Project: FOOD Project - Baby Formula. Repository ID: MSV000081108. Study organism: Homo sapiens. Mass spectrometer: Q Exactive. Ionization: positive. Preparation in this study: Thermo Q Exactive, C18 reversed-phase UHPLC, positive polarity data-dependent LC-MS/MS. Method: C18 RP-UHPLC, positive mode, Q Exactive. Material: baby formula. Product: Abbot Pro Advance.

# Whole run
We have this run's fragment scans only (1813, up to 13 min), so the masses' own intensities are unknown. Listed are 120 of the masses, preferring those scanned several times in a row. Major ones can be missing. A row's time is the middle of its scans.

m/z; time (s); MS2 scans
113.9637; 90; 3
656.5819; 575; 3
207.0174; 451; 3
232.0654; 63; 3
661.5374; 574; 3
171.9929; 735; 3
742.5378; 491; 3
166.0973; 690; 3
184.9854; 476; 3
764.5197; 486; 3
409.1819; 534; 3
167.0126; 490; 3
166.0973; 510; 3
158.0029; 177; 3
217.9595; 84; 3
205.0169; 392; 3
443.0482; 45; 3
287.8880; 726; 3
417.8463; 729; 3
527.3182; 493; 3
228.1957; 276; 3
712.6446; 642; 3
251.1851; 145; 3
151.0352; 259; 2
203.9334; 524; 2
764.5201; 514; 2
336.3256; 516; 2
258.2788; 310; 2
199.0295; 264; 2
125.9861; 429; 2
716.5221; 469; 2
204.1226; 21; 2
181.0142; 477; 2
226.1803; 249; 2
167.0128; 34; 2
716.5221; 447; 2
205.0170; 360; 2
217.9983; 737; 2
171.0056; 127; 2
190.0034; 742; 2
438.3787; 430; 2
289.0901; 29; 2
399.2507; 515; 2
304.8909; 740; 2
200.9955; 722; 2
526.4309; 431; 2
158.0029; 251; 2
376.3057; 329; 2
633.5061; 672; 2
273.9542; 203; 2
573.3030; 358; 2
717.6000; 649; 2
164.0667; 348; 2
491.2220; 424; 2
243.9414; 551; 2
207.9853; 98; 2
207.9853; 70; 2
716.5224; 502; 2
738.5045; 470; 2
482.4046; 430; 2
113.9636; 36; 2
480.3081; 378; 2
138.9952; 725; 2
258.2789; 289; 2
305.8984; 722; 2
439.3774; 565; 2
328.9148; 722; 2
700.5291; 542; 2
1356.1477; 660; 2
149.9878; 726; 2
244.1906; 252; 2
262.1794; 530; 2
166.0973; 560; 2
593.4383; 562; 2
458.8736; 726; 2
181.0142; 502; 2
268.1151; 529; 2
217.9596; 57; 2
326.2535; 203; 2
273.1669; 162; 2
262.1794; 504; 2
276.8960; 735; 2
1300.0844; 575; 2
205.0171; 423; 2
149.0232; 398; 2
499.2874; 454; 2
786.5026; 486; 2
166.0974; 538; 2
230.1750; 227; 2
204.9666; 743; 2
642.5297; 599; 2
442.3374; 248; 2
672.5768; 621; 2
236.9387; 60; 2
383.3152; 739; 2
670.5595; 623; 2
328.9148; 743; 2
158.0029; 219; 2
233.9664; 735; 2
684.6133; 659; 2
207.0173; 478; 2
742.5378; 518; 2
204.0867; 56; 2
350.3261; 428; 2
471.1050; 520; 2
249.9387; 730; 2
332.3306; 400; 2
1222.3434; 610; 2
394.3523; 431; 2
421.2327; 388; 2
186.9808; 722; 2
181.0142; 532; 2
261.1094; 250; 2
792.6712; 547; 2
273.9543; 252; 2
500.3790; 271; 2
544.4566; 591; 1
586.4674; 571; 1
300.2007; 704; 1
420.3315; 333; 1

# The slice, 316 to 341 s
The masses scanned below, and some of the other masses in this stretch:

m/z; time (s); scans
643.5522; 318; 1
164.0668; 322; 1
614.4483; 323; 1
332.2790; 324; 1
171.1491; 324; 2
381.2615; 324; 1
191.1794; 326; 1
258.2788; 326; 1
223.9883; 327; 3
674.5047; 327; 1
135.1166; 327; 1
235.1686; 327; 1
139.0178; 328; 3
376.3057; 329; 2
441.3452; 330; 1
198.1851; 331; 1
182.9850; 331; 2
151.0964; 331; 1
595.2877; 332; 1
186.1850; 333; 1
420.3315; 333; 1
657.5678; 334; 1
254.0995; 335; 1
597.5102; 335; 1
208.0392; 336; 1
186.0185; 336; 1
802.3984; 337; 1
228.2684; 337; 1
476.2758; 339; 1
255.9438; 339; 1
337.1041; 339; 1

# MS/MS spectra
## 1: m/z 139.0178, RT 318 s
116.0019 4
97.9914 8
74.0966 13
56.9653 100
Reads as inorganic or metal-containing ion.

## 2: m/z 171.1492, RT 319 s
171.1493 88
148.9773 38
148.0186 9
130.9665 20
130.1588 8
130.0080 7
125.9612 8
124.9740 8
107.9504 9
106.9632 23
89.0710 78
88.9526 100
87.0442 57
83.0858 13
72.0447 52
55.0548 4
Ion C9H19N2O+, likely [M+H]+ of C9H18N2O; structure open. Much of the strong signal is not assigned to this ion.

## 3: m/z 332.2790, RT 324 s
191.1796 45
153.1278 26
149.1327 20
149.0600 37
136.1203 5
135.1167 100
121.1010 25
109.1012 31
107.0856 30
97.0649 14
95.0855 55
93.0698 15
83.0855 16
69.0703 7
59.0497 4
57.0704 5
Ion C18H38NO4+, likely [M+NH4]+ of C18H34O4; structure open.
Assigned peaks: 57.0704 = C4H9+; 59.0497 = C3H7O+; 69.0703 = C5H9+; 83.0855 = C6H11+; 93.0698 = C7H9+; 95.0855 = C7H11+; 97.0649 = C6H9O+; 107.0856 = C8H11+; 109.1012 = C8H13+; 121.1010 = C9H13+; 135.1167 = C10H15+; 149.1327 = C11H17+; 153.1278 = C10H17O+
Structure candidates for C18H34O4 [M+NH4]+, most likely first: CC(C)CC(C)(C#CC(C)(CC(C)C)OCCO)OCCO 29%; not listed 71%

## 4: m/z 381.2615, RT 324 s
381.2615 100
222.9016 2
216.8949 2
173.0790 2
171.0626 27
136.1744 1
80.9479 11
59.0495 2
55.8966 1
Ion C20H38NaO5+, likely [M+Na]+ of C20H38O5; structure open. This ion alone may not settle the call.
Assigned peaks: 59.0495 = C3H7O+; 171.0626 = C6H12NaO4+; 173.0790 = C6H14NaO4+; 381.2615 = precursor

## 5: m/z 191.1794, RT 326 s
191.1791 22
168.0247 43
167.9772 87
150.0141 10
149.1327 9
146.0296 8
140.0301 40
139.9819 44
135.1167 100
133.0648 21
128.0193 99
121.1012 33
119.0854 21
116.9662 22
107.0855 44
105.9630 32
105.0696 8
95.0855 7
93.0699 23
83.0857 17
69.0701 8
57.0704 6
Best ion formula, uncertain: C14H23+. May be an in-source fragment. Much of the strong signal is not assigned to this ion.

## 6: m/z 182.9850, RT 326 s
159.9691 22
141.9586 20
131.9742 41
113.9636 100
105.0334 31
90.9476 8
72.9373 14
Reads as inorganic or metal-containing ion.

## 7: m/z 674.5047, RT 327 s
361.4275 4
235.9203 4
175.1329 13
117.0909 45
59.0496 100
C33H68O12, seen as [M+NH4]+; assigned to PPG (11), CC(O)COC(C)COC(C)COC(C)COC(C)COC(C)COC(C)COC(C)COC(C)COC(C)COC(C)CO. Likely class: Organooxygen compounds.
Assigned peaks: 59.0496 = C3H7O+; 117.0909 = C6H13O2+; 175.1329 = C9H19O3+
Structure candidates for C33H68O12 [M+NH4]+, most likely first: PPG (11), CC(O)COC(C)COC(C)COC(C)COC(C)COC(C)COC(C)COC(C)COC(C)COC(C)COC(C)CO 93%; not listed 7%

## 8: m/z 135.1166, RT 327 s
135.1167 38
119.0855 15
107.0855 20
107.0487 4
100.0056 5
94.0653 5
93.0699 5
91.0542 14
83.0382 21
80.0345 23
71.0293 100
Ion formula C10H15+; adduct and structure open. May be an in-source fragment.

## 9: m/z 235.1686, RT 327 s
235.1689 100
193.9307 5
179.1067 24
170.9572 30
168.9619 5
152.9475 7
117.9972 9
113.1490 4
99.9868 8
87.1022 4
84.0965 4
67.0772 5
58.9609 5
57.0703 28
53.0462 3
Best ion formula, uncertain: C15H23O2+. The call may need more than this one scan.

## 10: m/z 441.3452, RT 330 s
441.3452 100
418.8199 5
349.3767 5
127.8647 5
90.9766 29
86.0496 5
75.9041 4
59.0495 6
Ion formula C26H46N2NaO2+; adduct and structure open. This ion alone may not settle the call.

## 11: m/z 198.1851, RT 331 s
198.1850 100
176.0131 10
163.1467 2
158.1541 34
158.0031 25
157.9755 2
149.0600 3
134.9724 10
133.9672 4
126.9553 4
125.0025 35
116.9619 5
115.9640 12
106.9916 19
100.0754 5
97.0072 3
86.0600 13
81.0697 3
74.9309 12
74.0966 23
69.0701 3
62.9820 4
Best ion formula, uncertain: C12H24NO+. The call may need more than this one scan.

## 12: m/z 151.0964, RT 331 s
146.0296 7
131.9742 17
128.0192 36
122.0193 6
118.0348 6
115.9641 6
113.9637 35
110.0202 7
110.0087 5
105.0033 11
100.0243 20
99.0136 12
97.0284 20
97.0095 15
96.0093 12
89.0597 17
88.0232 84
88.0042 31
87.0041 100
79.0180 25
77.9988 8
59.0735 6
Ion formula C6H15O4+; adduct and structure open. Much of the strong signal is not assigned to this ion.

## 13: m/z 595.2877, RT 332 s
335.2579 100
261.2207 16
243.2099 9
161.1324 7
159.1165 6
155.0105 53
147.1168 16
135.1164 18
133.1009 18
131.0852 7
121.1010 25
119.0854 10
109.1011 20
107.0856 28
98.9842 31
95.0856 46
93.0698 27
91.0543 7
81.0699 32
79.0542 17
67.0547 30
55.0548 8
A weak lead: LPI 18:3, C27H47O12P, [M+H]+.
Assigned peaks: 55.0548 = C4H7+; 67.0547 = C5H7+; 79.0542 = C6H7+; 81.0699 = C6H9+; 91.0543 = C7H7+; 93.0698 = C7H9+; 95.0856 = C7H11+; 98.9842 = H4O4P+; 107.0856 = C8H11+; 109.1011 = C8H13+; 119.0854 = C9H11+; 121.1010 = C9H13+; 131.0852 = C10H11+; 133.1009 = C10H13+; 135.1164 = C10H15+; 147.1168 = C11H15+; 155.0105 = C3H8O5P+; 159.1165 = C12H15+; 161.1324 = C12H17+; 243.2099 = C18H27+; 261.2207 = C18H29O+; 335.2579 = C21H35O3+

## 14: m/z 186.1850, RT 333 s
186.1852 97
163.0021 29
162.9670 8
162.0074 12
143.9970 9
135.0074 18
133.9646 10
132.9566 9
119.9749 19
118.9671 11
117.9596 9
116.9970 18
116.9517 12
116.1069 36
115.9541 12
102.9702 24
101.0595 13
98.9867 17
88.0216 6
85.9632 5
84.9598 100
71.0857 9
Ion C11H24NO+, likely [M+H]+ of C11H23NO; structure open. Much of the strong signal is not assigned to this ion.

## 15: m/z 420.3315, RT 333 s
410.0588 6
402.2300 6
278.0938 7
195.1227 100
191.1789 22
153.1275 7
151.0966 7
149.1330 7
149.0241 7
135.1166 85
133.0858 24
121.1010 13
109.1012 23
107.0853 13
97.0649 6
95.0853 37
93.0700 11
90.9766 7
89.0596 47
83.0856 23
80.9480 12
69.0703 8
Ion C22H46NO6+, likely [M+NH4]+ of C22H42O6; structure open.
Assigned peaks: 69.0703 = C5H9+; 83.0856 = C6H11+; 93.0700 = C7H9+; 95.0853 = C7H11+; 97.0649 = C6H9O+; 107.0853 = C8H11+; 109.1012 = C8H13+; 121.1010 = C9H13+; 135.1166 = C10H15+; 149.1330 = C11H17+; 151.0966 = C6H15O4+; 153.1275 = C10H17O+; 191.1789 = C14H23+; 195.1227 = C8H19O5+

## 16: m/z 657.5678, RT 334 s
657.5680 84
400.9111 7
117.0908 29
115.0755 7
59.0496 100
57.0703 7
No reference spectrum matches. Formula candidates: C39H77O7+, score 0.44. By mass alone: 115.0755 C6H11O2+, 59.0496 C3H7O+, 57.0703 C4H9+.

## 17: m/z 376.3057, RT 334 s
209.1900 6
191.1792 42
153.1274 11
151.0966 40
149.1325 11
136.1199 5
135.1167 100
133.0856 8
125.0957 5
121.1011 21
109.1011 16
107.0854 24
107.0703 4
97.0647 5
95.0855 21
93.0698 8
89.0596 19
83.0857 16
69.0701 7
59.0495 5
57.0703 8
Ion C20H42NO5+, likely [M+NH4]+ of C20H38O5; structure open.
Assigned peaks: 57.0703 = C4H9+; 59.0495 = C3H7O+; 69.0701 = C5H9+; 83.0857 = C6H11+; 93.0698 = C7H9+; 95.0855 = C7H11+; 97.0647 = C6H9O+; 107.0703 = C4H11O3+; 107.0854 = C8H11+; 109.1011 = C8H13+; 121.1011 = C9H13+; 125.0957 = C8H13O+; 135.1167 = C10H15+; 149.1325 = C11H17+; 151.0966 = C6H15O4+; 153.1274 = C10H17O+; 191.1792 = C14H23+

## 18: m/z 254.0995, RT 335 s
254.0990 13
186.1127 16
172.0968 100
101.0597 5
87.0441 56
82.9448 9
[M+Na]+ of C10H17NO5; best candidate, uncertain: 2-[acetyl(2-acetyloxyethyl)amino]ethyl acetate, CC(=O)OCCN(CCOC(C)=O)C(C)=O.
Assigned peaks: 87.0441 = C4H7O2+ (C6H10NNaO3 lost); 101.0597 = C5H9O2+ (C5H8NNaO3 lost); 172.0968 = C8H14NO3+ (C2H3NaO2 lost); 186.1127 = C9H16NO3+ (CHNaO2 lost); 254.0990 = precursor
Structure candidates for C10H17NO5 [M+Na]+, most likely first: 2-[acetyl(2-acetyloxyethyl)amino]ethyl acetate, CC(=O)OCCN(CCOC(C)=O)C(C)=O 65%; not listed 35%

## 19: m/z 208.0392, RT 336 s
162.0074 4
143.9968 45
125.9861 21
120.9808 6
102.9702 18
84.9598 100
Probably not a sample metabolite as such: calcium adduct ion, CaC7H10N3O2+.

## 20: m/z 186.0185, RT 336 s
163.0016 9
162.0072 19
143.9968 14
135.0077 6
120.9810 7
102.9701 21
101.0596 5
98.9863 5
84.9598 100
Probably not a sample metabolite as such: calcium adduct ion, CaC4H8N3O3+.

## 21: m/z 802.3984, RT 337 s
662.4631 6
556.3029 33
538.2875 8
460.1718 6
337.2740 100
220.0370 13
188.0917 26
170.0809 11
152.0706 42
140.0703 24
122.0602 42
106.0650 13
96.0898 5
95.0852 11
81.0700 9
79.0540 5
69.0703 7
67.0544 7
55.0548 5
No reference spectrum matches. No formula scored well. By mass alone: 152.0706 C8H10NO2+, 122.0602 C7H8NO+, 106.0650 C7H8N+, 95.0852 C7H11+, 81.0700 C6H9+, 79.0540 C6H7+, 69.0703 C5H9+, 67.0544 C5H7+, 55.0548 C4H7+.

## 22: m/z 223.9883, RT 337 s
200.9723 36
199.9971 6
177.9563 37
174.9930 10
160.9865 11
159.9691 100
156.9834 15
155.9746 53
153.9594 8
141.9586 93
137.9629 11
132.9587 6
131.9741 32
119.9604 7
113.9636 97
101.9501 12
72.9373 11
Reads as inorganic or metal-containing ion.

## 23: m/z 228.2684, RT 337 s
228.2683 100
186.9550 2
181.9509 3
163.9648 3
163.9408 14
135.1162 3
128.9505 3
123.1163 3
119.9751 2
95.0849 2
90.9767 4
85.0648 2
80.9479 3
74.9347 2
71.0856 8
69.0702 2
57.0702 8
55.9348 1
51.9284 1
Ion formula C15H34N+; adduct and structure open.

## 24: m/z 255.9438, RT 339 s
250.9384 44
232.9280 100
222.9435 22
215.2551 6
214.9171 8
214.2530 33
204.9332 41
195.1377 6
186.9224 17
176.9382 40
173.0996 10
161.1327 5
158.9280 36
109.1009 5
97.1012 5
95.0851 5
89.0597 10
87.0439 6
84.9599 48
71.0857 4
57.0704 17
Reads as inorganic or metal-containing ion.

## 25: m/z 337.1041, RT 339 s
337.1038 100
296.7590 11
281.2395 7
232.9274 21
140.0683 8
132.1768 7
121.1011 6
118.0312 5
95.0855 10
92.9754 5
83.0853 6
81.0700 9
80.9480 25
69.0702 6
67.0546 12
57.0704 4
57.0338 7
Best ion formula, uncertain: C18H18NaO5+. The call may need more than this one scan.

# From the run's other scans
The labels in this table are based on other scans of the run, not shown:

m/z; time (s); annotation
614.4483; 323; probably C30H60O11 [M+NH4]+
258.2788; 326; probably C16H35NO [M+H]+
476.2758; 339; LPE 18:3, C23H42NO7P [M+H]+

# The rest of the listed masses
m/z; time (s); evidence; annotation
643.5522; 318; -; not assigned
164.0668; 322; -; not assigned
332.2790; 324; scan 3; probably C18H34O4 [M+NH4]+
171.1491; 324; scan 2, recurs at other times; probably C9H18N2O [M+H]+ (the spectrum may be mixed) (perhaps background, or a peak's tail)
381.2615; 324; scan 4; probably C20H38O5 [M+Na]+
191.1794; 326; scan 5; tentatively C14H23+ (the spectrum may be mixed)
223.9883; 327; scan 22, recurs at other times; probably an inorganic or metal-containing ion (perhaps background, or a peak's tail)
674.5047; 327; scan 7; PPG (11), C33H68O12 [M+NH4]+, usually a lab contaminant
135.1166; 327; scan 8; probably C10H15+
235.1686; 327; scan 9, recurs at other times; tentatively C15H23O2+ (perhaps background, or a peak's tail)
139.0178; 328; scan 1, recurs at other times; probably an inorganic or metal-containing ion (perhaps background, or a peak's tail)
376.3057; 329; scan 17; probably C20H38O5 [M+NH4]+
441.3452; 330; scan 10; probably C26H46N2NaO2+
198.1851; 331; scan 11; tentatively C12H24NO+
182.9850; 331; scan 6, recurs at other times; probably an inorganic or metal-containing ion (perhaps background, or a peak's tail)
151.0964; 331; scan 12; probably C6H15O4+ (the spectrum may be mixed)
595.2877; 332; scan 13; tentatively LPI 18:3, C27H47O12P [M+H]+
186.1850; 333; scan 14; probably C11H23NO [M+H]+ (the spectrum may be mixed)
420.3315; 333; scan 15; probably C22H42O6 [M+NH4]+
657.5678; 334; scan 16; not assigned
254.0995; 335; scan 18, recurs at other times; tentatively 2-[acetyl(2-acetyloxyethyl)amino]ethyl acetate, C10H17NO5 [M+Na]+, usually a lab contaminant (perhaps background, or a peak's tail)
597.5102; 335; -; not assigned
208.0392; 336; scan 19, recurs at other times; probably a calcium adduct ion (perhaps background, or a peak's tail)
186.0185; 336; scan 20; probably a calcium adduct ion
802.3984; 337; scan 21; not assigned
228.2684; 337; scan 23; probably C15H34N+
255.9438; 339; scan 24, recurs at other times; probably an inorganic or metal-containing ion (perhaps background, or a peak's tail)
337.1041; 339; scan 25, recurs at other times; tentatively C18H18NaO5+ (perhaps background, or a peak's tail)